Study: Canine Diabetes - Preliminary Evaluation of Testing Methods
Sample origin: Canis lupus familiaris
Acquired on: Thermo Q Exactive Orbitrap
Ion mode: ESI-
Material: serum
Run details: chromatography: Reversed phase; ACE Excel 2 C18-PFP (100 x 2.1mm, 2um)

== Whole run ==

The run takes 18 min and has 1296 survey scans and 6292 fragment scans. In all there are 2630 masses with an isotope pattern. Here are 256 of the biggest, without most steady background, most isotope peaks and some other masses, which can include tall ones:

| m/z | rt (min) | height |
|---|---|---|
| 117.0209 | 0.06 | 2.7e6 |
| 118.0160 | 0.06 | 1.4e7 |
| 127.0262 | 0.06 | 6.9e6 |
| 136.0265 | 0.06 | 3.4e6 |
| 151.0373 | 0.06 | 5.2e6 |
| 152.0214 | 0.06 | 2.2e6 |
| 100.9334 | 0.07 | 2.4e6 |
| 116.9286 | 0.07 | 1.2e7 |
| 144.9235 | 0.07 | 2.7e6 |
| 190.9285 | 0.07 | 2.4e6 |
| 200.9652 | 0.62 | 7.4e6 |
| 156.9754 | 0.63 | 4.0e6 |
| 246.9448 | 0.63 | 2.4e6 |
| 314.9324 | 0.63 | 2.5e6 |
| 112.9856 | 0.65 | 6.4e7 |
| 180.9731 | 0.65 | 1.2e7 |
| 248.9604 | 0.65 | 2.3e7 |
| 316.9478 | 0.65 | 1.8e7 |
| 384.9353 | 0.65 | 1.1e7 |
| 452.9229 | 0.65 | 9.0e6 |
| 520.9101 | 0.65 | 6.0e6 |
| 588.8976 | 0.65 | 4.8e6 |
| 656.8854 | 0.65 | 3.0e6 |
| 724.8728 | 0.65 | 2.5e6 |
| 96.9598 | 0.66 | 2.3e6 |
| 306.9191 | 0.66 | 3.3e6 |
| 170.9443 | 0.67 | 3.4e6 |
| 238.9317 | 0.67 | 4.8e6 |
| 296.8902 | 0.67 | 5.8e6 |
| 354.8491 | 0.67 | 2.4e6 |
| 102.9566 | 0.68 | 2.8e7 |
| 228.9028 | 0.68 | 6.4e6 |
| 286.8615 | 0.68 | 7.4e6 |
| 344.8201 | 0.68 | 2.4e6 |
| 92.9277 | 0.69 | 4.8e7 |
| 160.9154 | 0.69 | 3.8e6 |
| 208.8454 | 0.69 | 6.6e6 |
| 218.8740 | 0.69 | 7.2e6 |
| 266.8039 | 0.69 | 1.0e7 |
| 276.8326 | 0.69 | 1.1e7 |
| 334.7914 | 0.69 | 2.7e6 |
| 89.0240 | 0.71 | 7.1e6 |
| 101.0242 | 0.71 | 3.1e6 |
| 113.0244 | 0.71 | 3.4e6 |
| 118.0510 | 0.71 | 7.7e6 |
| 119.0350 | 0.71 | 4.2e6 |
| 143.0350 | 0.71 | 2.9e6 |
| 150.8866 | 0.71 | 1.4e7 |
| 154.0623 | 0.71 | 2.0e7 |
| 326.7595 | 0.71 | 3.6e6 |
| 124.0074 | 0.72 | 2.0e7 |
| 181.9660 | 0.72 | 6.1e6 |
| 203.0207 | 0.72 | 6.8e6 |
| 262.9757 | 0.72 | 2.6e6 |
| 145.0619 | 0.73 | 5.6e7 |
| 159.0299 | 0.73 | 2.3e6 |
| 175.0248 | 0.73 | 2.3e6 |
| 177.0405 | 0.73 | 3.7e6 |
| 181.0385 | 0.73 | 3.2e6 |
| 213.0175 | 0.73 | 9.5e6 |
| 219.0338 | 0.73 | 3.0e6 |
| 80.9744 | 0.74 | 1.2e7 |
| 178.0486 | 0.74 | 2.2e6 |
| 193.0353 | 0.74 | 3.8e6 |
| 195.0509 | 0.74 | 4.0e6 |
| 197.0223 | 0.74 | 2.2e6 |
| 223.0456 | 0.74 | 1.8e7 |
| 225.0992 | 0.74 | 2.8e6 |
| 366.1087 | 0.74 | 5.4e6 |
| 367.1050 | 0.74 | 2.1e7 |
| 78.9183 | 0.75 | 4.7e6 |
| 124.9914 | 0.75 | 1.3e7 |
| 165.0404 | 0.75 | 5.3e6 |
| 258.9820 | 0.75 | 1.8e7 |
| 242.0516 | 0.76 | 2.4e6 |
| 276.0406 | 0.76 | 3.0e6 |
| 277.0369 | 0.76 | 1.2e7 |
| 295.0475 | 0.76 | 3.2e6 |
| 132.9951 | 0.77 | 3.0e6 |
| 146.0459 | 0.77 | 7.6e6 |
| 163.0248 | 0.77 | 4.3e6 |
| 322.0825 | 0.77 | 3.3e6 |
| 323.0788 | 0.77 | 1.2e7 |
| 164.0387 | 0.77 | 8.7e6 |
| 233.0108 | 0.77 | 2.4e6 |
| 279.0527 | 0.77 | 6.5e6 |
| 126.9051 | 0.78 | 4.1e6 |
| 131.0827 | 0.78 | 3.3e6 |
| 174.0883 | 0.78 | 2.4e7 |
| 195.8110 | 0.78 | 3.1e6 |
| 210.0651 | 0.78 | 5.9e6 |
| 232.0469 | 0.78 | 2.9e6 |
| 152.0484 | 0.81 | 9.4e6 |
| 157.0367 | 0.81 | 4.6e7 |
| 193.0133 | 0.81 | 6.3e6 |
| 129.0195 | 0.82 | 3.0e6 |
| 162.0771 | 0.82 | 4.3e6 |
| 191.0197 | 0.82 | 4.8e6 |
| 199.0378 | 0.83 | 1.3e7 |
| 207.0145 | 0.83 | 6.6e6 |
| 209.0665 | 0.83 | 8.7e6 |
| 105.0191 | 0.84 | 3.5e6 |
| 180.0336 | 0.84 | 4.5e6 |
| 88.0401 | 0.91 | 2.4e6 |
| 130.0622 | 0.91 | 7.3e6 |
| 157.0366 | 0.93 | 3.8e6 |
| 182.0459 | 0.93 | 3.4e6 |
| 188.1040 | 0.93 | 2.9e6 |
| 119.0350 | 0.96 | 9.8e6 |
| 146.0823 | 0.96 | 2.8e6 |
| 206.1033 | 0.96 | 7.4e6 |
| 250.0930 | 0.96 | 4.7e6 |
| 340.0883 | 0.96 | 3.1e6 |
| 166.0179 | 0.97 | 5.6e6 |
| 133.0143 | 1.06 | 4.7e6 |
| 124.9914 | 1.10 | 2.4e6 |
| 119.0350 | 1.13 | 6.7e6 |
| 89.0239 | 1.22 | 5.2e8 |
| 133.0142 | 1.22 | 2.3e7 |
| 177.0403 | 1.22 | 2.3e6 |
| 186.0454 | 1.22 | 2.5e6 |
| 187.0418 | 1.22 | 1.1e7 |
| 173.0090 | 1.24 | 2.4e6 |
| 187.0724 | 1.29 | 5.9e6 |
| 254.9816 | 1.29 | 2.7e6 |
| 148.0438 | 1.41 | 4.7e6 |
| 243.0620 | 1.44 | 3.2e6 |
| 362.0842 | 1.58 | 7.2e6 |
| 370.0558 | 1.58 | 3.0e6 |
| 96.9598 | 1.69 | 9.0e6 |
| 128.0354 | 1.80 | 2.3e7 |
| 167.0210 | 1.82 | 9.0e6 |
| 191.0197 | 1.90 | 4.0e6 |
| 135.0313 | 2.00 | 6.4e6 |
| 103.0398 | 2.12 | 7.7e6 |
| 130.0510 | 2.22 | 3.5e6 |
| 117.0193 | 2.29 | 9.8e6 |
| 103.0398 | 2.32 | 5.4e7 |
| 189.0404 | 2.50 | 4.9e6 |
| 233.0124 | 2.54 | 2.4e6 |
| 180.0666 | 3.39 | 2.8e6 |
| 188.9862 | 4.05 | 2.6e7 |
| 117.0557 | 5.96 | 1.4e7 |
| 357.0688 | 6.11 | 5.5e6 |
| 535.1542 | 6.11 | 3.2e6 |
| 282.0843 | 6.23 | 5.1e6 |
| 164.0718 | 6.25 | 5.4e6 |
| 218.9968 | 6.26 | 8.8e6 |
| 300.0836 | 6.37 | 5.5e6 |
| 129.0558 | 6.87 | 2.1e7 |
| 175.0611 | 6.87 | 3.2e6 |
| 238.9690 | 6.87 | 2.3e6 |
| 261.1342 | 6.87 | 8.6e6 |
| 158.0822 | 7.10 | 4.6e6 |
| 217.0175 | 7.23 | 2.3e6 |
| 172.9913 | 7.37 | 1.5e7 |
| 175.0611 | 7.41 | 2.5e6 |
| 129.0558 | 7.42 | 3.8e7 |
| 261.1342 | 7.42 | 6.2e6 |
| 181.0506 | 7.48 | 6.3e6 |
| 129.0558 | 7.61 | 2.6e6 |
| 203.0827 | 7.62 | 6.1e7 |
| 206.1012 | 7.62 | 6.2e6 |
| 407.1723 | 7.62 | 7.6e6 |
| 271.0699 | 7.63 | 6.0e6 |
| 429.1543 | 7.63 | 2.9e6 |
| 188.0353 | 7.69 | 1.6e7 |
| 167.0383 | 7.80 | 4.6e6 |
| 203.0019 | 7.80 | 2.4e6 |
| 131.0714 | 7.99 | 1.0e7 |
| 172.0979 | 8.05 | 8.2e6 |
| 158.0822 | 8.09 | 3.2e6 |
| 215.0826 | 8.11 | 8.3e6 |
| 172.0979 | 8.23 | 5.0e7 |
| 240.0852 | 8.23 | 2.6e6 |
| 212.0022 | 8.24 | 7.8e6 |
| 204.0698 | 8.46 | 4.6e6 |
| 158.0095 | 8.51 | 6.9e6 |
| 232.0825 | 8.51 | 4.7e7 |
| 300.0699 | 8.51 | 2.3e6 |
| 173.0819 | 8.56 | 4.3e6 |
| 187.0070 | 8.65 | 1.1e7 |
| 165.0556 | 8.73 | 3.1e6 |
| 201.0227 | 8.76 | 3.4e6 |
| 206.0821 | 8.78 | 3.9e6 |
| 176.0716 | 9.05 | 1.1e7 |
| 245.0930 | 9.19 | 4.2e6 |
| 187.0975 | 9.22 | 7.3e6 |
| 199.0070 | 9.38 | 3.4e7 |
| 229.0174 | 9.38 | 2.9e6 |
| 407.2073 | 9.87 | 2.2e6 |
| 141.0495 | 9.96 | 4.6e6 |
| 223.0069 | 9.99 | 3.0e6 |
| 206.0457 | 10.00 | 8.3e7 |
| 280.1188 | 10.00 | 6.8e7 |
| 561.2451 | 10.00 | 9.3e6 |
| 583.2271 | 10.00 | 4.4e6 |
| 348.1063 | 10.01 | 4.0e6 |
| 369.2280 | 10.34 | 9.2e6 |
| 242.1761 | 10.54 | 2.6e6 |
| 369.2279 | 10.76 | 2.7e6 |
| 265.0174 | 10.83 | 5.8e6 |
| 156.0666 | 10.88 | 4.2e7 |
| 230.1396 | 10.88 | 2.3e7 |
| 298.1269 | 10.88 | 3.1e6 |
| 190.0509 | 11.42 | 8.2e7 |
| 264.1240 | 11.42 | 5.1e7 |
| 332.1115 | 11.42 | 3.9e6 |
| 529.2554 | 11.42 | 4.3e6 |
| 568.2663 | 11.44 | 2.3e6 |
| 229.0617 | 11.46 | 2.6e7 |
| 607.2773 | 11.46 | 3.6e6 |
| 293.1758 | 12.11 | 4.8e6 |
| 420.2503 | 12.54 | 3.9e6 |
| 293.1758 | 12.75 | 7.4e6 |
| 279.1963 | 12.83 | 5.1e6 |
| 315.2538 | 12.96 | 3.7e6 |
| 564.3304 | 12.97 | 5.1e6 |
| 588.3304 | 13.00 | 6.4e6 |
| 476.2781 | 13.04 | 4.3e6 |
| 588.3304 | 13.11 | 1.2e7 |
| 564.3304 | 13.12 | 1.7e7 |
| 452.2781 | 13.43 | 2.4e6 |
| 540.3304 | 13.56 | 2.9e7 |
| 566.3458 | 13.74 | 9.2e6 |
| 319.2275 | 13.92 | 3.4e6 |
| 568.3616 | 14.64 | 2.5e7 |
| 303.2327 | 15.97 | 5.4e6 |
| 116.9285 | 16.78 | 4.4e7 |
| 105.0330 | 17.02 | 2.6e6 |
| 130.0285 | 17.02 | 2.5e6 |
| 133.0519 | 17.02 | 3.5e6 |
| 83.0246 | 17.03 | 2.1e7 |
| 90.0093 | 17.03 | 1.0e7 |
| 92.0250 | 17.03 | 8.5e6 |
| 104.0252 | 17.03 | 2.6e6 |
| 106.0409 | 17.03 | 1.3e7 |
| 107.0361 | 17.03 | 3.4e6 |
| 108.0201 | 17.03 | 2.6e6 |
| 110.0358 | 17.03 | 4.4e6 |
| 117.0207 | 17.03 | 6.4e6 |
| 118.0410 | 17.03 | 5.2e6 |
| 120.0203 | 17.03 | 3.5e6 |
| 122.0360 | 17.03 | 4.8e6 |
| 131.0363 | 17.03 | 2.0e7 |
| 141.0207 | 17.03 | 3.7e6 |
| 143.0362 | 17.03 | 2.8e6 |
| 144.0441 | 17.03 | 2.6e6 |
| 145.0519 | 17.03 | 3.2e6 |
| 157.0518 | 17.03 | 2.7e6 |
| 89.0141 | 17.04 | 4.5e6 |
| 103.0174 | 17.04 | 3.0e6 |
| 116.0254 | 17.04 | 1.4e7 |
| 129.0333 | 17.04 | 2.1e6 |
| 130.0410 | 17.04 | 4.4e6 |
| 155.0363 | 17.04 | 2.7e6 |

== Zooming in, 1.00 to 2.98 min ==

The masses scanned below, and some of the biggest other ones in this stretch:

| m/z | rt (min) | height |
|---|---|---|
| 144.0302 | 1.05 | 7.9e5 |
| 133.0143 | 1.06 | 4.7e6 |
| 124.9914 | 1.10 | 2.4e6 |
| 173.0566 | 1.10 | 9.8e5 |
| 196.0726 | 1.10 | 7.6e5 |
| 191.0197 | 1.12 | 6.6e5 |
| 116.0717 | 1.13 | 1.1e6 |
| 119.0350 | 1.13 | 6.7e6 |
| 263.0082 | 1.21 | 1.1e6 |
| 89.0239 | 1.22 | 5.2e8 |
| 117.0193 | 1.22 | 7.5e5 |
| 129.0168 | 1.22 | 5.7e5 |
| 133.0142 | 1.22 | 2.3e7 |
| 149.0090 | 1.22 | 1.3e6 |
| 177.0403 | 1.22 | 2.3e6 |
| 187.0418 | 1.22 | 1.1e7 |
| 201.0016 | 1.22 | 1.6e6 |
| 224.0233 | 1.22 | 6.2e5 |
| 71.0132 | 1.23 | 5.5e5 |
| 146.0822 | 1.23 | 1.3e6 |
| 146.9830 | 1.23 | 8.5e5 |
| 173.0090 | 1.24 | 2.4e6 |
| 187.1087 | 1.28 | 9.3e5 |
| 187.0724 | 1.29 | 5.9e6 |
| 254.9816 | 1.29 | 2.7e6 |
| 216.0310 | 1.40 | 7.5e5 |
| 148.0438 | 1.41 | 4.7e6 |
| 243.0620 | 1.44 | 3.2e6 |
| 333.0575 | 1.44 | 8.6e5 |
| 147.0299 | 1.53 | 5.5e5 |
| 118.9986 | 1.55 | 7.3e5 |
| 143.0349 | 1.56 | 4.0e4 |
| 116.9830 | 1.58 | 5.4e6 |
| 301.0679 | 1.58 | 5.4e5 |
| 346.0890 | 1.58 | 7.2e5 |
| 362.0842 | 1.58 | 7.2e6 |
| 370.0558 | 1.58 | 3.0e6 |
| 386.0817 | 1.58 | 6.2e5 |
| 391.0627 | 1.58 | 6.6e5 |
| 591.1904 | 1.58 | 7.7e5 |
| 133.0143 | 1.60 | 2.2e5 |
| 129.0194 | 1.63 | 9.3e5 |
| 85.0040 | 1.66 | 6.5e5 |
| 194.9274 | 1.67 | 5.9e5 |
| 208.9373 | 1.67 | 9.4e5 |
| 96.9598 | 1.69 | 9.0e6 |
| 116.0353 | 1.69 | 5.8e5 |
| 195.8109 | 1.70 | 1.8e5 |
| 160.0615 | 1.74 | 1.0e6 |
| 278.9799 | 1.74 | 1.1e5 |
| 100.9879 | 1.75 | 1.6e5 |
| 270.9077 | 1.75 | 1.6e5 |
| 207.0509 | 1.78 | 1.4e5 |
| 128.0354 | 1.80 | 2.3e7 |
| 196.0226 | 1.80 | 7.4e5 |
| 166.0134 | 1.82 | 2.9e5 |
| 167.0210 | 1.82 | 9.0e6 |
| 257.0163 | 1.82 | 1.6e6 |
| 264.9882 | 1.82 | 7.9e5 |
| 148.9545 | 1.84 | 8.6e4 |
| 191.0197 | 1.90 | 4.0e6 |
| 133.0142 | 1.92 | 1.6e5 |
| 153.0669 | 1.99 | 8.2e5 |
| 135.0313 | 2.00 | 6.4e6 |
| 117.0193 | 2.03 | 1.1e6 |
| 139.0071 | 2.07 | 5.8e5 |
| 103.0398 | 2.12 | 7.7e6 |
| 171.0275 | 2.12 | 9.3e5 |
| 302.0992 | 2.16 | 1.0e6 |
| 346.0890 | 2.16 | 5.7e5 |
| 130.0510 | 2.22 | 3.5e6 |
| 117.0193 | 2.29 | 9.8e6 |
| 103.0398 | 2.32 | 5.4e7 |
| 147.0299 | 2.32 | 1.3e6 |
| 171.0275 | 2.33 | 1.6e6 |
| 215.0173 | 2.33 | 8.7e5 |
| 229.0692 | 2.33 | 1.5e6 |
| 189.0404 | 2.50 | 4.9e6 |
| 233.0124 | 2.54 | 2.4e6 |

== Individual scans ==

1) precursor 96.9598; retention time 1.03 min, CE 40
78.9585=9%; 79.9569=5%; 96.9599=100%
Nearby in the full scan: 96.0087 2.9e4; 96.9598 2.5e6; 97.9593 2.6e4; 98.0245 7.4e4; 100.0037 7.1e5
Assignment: The ion is HO4S-. Possibly formed in the source.

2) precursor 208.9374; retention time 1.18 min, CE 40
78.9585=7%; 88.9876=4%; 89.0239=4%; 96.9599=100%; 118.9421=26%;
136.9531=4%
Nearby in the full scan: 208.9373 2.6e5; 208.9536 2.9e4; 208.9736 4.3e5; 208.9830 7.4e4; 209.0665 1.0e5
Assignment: Likely inorganic or metal-containing ion. The spectrum may be mixed.

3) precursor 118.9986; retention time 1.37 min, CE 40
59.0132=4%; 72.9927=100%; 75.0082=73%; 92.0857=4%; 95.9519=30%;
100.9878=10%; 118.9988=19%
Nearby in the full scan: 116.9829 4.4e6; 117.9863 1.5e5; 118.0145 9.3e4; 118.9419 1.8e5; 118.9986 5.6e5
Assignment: The ion is C3H3O5-.
Peaks: 72.9927 = C2HO3- (loss of CH2O2); 75.0082 = C2H3O3- (loss of CO2); 100.9878 = C3HO4- (loss of H2O); 118.9988 = C3H3O5- (precursor)

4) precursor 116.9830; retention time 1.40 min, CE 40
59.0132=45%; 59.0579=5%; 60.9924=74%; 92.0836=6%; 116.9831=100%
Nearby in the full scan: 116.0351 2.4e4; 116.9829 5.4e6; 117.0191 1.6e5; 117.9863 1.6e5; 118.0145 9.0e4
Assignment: The ion is C3HO5-.
Peaks: 60.9924 = CHO3- (loss of C2O2); 116.9831 = C3HO5- (precursor)

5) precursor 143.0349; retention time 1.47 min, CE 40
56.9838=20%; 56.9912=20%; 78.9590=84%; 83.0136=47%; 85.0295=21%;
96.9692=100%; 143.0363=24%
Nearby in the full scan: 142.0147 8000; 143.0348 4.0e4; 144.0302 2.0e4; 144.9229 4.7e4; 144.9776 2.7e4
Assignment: Ion formula probably C6H7O4-. Much of the strong signal is not assigned to this ion.

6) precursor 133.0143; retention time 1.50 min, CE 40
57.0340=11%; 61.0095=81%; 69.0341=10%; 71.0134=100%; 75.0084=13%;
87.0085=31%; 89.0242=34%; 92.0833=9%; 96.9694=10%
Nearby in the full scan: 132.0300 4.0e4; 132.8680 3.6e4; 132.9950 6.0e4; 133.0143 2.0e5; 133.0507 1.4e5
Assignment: The ion is C4H5O5-.
Peaks: 71.0134 = C3H3O2- (loss of CH2O3); 75.0084 = C2H3O3- (loss of C2H2O2); 87.0085 = C3H3O3- (loss of CH2O2); 89.0242 = C3H5O3- (loss of CO2)

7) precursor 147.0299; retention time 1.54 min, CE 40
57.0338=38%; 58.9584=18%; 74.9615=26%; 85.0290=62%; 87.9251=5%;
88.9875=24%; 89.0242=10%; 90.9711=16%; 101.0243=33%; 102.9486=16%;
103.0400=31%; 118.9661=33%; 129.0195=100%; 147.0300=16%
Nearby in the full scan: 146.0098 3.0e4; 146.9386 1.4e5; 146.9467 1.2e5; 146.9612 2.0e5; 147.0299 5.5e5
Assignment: The ion is C5H7O5-. Class: Hydroxy acids and derivatives.
Peaks: 57.0338 = C3H5O- (loss of C2H2O4); 85.0290 = C4H5O2- (loss of CH2O3); 88.9875 = C2HO4- (loss of C3H6O); 89.0242 = C3H5O3- (loss of C2H2O2); 101.0243 = C4H5O3- (loss of CH2O2); 103.0400 = C4H7O3- (loss of CO2); 129.0195 = C5H5O4- (loss of H2O); 147.0300 = C5H7O5- (precursor)

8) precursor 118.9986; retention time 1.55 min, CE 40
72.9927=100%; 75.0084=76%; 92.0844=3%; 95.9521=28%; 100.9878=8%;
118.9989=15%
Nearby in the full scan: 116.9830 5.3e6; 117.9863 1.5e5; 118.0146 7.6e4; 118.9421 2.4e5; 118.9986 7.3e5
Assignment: The ion is C3H3O5-.
Peaks: 72.9927 = C2HO3- (loss of CH2O2); 75.0084 = C2H3O3- (loss of CO2); 100.9878 = C3HO4- (loss of H2O); 118.9989 = C3H3O5- (precursor)

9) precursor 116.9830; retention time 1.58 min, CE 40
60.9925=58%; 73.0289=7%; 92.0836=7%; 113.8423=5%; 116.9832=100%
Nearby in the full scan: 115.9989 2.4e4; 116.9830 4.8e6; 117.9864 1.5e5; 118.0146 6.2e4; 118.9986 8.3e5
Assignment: Likely formula C3H2O5 ([M-H]-, ion C3HO5-). Class: Carboxylic acids and derivatives.
Possible structures for C3H2O5 [M-H]- (probability): 12% O=C1OC(=O)C(O)O1 (in silico); 11% carboxy 2-oxoacetate, O=CC(=O)OC(=O)O; 77% something else
Peaks: 60.9925 = CHO3- (loss of C2O2); 116.9832 = C3HO5- (precursor)

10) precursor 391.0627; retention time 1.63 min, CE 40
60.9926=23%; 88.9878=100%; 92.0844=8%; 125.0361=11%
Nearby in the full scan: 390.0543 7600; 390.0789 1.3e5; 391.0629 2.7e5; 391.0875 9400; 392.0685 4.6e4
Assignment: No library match. Formula candidates: C13H15N2O12-, score 0.39.

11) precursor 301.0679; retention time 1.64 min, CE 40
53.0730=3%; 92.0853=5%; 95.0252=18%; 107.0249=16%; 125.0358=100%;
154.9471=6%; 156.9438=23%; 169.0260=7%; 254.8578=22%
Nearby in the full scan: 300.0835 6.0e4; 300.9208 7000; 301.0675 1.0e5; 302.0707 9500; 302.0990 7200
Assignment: Likely formula C11H14N2O8 ([M-H]-, ion C11H13N2O8-).
Peaks: 95.0252 = C4H3N2O-; 107.0249 = C5H3N2O- (loss of C6H10O7); 125.0358 = C5H5N2O2- (loss of C6H8O6); 169.0260 = C6H5N2O4- (loss of C5H8O4)

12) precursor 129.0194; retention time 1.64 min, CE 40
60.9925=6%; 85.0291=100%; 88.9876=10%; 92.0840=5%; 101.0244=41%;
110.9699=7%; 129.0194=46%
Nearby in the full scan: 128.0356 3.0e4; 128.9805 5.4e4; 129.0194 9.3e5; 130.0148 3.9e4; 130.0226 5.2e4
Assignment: Likely formula C5H6O4 ([M-H]-, ion C5H5O4-).
Possible structures for C5H6O4 [M-H]- (probability): 41% Citraconic acid, CC(=CC(=O)O)C(=O)O; 7% 2-methyl-3,4-dioxobutanoic acid, CC(C(=O)O)C(=O)C=O; 4% O=C1CCC(C(=O)O)O1; 4% 2,5-dioxopentanoic acid, O=CCCC(=O)C(=O)O; 44% something else
Peaks: 60.9925 = CHO3- (loss of C4H4O); 85.0291 = C4H5O2- (loss of CO2); 88.9876 = C2HO4- (loss of C3H4); 101.0244 = C4H5O3- (loss of CO); 129.0194 = C5H5O4- (precursor)

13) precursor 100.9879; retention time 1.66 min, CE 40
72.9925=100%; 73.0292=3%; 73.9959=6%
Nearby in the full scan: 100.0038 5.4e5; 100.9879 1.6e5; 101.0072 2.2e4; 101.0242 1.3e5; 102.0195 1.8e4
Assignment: Likely formula C3H2O4 ([M-H]-, ion C3HO4-).
Possible structures (probability): 13% 4-hydroxyoxetane-2,3-dione, O=C1OC(O)C1=O as [M-H]-; 9% 2,3-Dioxopropanoic acid, O=CC(=O)C(=O)O as [M-H]-; 6% 2,5,6-trioxatricyclo[2.1.1.01,4]hexan-3-ol, OC1OC23OC12O3 as [M-H]-; 4% formyl 2-oxoacetate, O=COC(=O)C=O as [M-H]-; 3% Tartronic acid, O=C(O)C(O)C(=O)O as [M-H-H2O]-; 65% something else
Peaks: 72.9925 = C2HO3- (loss of CO)

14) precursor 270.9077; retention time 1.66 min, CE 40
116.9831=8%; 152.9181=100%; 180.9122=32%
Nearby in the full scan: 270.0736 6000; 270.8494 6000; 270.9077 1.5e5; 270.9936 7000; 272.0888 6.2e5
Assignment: Likely inorganic or metal-containing ion.

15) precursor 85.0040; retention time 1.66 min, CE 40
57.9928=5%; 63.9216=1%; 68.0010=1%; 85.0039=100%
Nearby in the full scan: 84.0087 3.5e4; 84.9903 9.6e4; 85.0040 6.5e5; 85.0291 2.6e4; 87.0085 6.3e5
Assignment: Likely formula C2H2N2O2 ([M-H]-, ion C2HN2O2-).
Peaks: 57.9928 = CNO2- (loss of HCN); 68.0010 = C2N2O-•; 85.0039 = C2HN2O2- (precursor)

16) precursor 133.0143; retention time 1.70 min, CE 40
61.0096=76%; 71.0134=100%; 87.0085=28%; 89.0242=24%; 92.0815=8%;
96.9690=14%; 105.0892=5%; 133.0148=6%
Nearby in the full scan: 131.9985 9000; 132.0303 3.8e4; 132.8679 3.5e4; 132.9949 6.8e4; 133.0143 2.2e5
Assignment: The ion is C4H5O5-.
Peaks: 71.0134 = C3H3O2- (loss of CH2O3); 87.0085 = C3H3O3- (loss of CH2O2); 89.0242 = C3H5O3- (loss of CO2); 133.0148 = C4H5O5- (precursor)

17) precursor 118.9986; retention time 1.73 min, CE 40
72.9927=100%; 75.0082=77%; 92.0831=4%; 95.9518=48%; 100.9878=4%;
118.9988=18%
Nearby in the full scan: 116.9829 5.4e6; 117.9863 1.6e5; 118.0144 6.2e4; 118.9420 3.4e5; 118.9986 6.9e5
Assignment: The ion is C3H3O5-.
Peaks: 72.9927 = C2HO3- (loss of CH2O2); 75.0082 = C2H3O3- (loss of CO2); 100.9878 = C3HO4- (loss of H2O); 118.9988 = C3H3O5- (precursor)

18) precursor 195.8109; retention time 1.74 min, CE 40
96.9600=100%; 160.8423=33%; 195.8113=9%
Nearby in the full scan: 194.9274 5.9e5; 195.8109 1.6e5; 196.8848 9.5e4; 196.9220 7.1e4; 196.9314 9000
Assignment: Likely inorganic or metal-containing ion.

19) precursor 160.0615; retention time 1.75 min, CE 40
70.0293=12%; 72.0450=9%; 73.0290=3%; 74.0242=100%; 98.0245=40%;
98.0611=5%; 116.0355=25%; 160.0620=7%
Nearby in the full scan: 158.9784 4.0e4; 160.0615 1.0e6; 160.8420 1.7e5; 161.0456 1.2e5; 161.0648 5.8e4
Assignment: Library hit: CC(=O)NC(C(=O)O)C(C)O; C6H11NO4; [M-H]-.
Peaks: 70.0293 = C3H4NO- (loss of C3H6O3); 72.0450 = C3H6NO- (loss of C3H4O3); 74.0242 = C2H4NO2- glycinate; 98.0245 = C4H4NO2- (loss of C2H6O2); 116.0355 = C4H6NO3- (loss of C2H4O); 160.0620 = C6H10NO4- (precursor)

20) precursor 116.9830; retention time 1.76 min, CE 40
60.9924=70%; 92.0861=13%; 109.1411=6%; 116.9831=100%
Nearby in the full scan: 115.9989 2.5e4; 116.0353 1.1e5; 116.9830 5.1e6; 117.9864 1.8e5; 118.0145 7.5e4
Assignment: Likely formula C3H2O5 ([M-H]-, ion C3HO5-).
Possible structures for C3H2O5 [M-H]- (probability): 15% carboxy 2-oxoacetate, O=CC(=O)OC(=O)O; 14% O=C1OC(=O)C(O)O1 (in silico); 4% 3,3-dihydroxyoxetane-2,4-dione, O=C1OC(=O)C1(O)O; 67% something else
Peaks: 60.9924 = CHO3- (loss of C2O2); 116.9831 = C3HO5- (precursor)

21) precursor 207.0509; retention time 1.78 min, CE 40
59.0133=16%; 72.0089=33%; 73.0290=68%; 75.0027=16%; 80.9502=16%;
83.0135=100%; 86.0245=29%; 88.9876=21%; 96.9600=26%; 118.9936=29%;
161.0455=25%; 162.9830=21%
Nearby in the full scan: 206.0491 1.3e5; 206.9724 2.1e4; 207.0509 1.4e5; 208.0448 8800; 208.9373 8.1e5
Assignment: The ion is C7H11O7-.
Peaks: 59.0133 = C2H3O2- (loss of C5H8O5); 73.0290 = C3H5O2- (loss of C4H6O5); 83.0135 = C4H3O2- (loss of C3H8O5); 88.9876 = C2HO4- (loss of C5H10O3); 161.0455 = C6H9O5- (loss of CH2O2)

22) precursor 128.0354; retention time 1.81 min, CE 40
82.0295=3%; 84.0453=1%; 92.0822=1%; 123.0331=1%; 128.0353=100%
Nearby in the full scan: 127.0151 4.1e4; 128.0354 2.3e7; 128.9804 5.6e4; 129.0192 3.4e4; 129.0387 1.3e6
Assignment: The ion is C5H6NO3-. Class: Carboxylic acids and derivatives.
Peaks: 82.0295 = C4H4NO- (loss of CH2O2); 84.0453 = C4H6NO- (loss of CO2); 128.0353 = C5H6NO3- (precursor)

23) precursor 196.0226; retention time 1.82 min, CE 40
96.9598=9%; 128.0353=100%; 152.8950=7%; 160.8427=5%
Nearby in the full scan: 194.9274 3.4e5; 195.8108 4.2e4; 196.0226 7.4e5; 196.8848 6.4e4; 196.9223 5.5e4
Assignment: The ion is C6H7NNaO5-. This ion alone may not settle the call.
Peaks: 128.0353 = C5H6NO3- (loss of CHNaO2)

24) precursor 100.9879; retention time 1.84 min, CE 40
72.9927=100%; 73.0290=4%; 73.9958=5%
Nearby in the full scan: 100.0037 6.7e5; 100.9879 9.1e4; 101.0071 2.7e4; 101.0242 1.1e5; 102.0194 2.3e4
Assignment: Likely formula C3H2O4 ([M-H]-, ion C3HO4-).
Possible structures (probability): 13% 4-hydroxyoxetane-2,3-dione, O=C1OC(O)C1=O as [M-H]-; 9% 2,3-Dioxopropanoic acid, O=CC(=O)C(=O)O as [M-H]-; 6% 2,5,6-trioxatricyclo[2.1.1.01,4]hexan-3-ol, OC1OC23OC12O3 as [M-H]-; 4% formyl 2-oxoacetate, O=COC(=O)C=O as [M-H]-; 3% Tartronic acid, O=C(O)C(O)C(=O)O as [M-H-H2O]-; 65% something else
Peaks: 72.9927 = C2HO3- (loss of CO)

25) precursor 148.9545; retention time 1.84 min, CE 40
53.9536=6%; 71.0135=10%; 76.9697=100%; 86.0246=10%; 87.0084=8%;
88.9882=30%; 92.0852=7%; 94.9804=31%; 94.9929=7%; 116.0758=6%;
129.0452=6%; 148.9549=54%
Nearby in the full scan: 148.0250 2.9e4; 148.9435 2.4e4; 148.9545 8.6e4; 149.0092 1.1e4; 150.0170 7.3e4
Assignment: Likely inorganic or metal-containing ion.

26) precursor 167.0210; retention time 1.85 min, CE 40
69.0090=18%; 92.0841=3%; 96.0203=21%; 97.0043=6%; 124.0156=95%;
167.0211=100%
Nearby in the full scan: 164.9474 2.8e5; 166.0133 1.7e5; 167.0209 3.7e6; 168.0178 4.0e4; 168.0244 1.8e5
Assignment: C5H4N4O3, seen as [M-H]-. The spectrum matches Uric acid, [nH]1c(=O)[nH]c2[nH]c(=O)[nH]c2c1=O (MSI level 2).
Peaks: 69.0090 = C2HN2O- (loss of C3H2N2O2); 96.0203 = C3H2N3O- (loss of C2HNO2); 97.0043 = C3HN2O2- (loss of C2H2N2O); 124.0156 = C4H2N3O2- (loss of HNCO); 167.0211 = C5H3N4O3- (precursor)

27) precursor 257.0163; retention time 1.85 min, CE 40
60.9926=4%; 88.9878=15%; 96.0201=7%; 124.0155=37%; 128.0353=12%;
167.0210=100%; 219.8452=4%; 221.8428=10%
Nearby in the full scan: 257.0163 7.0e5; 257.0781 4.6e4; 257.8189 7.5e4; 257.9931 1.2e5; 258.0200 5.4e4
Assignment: Ion formula probably C7H5N4O7-.
Peaks: 60.9926 = CHO3- (loss of C6H4N4O4); 88.9878 = C2HO4- (loss of C5H4N4O3); 96.0201 = C3H2N3O- (loss of C4H3NO6); 124.0155 = C4H2N3O2- (loss of C3H3NO5); 167.0210 = C5H3N4O3- (loss of C2H2O4)

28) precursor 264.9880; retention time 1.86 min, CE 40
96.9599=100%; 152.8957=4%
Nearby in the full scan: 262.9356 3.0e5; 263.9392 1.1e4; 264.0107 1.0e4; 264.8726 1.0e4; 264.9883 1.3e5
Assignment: Likely inorganic or metal-containing ion.

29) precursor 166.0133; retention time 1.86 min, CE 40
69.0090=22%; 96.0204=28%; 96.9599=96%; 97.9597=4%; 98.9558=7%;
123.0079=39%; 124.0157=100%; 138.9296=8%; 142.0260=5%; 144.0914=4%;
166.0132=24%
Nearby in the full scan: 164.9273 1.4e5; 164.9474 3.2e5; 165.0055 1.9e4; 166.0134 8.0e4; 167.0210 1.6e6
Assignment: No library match. No confident formula. Neutral losses: HNCO to 123.0079.

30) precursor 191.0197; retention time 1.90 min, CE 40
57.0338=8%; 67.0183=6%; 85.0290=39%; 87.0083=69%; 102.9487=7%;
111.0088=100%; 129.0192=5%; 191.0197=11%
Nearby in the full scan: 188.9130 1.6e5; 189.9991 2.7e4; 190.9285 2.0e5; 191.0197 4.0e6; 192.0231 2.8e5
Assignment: Putatively Citric acid (C6H8O7, [M-H]-): C(O)(CC(=O)O)(CC(=O)O)C(=O)O.
Peaks: 57.0338 = C3H5O- (loss of C3H2O6); 67.0183 = C4H3O- (loss of C2H4O6); 85.0290 = C4H5O2- (loss of C2H2O5); 87.0083 = C3H3O3- (loss of C3H4O4); 111.0088 = C5H3O3- (loss of CH4O4); 129.0192 = C5H5O4- (loss of CH2O3); 191.0197 = C6H7O7- (precursor)

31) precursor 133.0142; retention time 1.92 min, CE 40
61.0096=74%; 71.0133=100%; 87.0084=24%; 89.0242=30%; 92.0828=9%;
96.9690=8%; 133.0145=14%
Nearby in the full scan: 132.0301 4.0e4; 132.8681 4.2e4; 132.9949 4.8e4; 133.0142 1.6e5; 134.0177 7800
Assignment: The ion is C4H5O5-.
Peaks: 71.0133 = C3H3O2- (loss of CH2O3); 87.0084 = C3H3O3- (loss of CH2O2); 89.0242 = C3H5O3- (loss of CO2); 133.0145 = C4H5O5- (precursor)

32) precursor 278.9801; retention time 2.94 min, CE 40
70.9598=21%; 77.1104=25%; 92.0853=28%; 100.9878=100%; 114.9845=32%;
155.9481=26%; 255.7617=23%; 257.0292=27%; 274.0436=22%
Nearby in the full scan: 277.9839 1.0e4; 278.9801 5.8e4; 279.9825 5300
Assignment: Likely inorganic or metal-containing ion. A better scan would help confirm this.

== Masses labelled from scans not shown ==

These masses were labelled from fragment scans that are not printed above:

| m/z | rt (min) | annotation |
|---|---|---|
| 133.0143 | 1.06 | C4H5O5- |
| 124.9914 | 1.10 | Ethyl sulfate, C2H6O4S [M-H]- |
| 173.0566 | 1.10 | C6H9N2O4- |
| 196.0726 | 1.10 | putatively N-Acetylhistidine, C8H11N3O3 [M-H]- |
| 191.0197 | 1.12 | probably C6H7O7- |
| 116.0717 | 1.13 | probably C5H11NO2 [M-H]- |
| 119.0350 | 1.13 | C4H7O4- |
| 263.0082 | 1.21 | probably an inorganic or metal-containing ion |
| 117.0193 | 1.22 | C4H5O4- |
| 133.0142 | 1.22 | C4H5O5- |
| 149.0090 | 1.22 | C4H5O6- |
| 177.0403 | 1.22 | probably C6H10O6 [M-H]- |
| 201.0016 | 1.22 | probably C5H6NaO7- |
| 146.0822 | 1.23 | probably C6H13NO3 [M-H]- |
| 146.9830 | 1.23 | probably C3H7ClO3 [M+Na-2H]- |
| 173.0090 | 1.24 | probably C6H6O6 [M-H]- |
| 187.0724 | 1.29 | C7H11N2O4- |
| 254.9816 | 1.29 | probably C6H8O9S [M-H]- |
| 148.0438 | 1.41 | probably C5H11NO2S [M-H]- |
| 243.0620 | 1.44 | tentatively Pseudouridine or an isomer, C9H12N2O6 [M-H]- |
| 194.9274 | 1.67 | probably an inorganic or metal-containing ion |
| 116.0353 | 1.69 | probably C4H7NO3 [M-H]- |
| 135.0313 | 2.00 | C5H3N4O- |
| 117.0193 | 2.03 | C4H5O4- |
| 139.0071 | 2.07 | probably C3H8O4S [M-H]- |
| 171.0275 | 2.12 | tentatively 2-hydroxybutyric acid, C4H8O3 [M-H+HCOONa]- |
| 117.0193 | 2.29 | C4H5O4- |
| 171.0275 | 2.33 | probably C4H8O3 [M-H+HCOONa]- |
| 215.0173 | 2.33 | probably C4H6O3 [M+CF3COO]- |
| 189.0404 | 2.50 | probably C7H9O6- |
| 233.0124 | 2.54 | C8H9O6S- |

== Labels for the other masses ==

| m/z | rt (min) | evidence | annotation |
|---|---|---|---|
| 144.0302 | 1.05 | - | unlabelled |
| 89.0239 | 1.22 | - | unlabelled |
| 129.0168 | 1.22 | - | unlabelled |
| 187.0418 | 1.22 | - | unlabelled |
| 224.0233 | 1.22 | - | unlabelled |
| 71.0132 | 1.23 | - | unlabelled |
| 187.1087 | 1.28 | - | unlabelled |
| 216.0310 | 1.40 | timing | probably [M-H+HCOONa]- of the molecule that gives 148.0438 (C5H11NO2S) |
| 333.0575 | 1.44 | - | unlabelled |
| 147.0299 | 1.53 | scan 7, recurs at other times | C5H7O5- (perhaps background, or a peak's tail) |
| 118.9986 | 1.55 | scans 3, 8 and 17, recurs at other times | C3H3O5- (perhaps background, or a peak's tail) |
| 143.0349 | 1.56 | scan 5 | tentatively C6H7O4- (the spectrum may be mixed) |
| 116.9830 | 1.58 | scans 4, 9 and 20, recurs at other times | probably C3H2O5 [M-H]- (perhaps background, or a peak's tail) |
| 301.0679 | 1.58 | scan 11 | probably C11H14N2O8 [M-H]- |
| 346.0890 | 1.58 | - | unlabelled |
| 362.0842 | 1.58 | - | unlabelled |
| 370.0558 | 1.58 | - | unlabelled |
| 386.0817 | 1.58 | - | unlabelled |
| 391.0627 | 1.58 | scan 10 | unlabelled |
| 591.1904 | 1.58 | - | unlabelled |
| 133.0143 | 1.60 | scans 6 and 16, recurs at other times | C4H5O5- (perhaps background, or a peak's tail) |
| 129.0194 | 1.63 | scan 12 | probably C5H6O4 [M-H]- |
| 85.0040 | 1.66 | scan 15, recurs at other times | probably C2H2N2O2 [M-H]- (perhaps background, or a peak's tail) |
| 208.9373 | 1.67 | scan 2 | probably an inorganic or metal-containing ion |
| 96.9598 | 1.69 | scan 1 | probably HO4S- |
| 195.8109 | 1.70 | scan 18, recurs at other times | probably an inorganic or metal-containing ion (perhaps background, or a peak's tail) |
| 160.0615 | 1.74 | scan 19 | putatively CC(=O)NC(C(=O)O)C(C)O, C6H11NO4 [M-H]- |
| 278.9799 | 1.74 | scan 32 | probably an inorganic or metal-containing ion |
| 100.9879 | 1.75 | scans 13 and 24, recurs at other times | probably C3H2O4 [M-H]- (perhaps background, or a peak's tail) |
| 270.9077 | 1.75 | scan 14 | probably an inorganic or metal-containing ion |
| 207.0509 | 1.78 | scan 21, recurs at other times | C7H11O7- (perhaps background, or a peak's tail) |
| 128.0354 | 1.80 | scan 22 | C5H6NO3- |
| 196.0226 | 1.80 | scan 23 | probably C6H7NNaO5- |
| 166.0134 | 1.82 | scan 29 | unlabelled |
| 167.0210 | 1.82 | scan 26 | putatively Uric acid, C5H4N4O3 [M-H]- |
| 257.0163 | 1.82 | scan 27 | tentatively C7H5N4O7- |
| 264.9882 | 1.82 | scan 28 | probably an inorganic or metal-containing ion |
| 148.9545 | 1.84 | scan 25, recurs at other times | probably an inorganic or metal-containing ion (perhaps background, or a peak's tail) |
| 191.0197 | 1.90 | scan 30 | putatively Citric acid, C6H8O7 [M-H]- |
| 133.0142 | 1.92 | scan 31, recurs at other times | C4H5O5- (perhaps background, or a peak's tail) |
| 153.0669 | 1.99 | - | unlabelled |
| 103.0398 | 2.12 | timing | probably [M-H]- of the molecule that gives 171.0275 (tentatively 2-hydroxybutyric acid) |
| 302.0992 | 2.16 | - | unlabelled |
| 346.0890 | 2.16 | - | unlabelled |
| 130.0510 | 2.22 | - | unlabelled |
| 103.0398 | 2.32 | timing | probably [M-H]- of the molecule that gives 171.0275 (C4H8O3) |
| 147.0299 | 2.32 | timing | probably [M+HCOO]- of the molecule that gives 215.0173 (C4H6O3) |
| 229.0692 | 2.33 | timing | probably [2M+Na-2H]- of the molecule that gives 171.0275 (C4H8O3) |

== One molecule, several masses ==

- At 1.41 min, 2 masses probably come from one molecule, C5H11NO2S: 148.0438 [M-H]- and 216.0310 [M-H+HCOONa]-.
- At 2.12 min, 2 masses probably come from one molecule, tentatively 2-hydroxybutyric acid (C4H8O3): 171.0275 [M-H+HCOONa]- and 103.0398 [M-H]-.
- At 2.33 min, 3 masses probably come from one molecule, C4H8O3: 171.0275 [M-H+HCOONa]-, 103.0398 [M-H]- and 229.0692 [2M+Na-2H]-.
- At 2.33 min, 2 masses probably come from one molecule, C4H6O3: 215.0173 [M+CF3COO]- and 147.0299 [M+HCOO]-.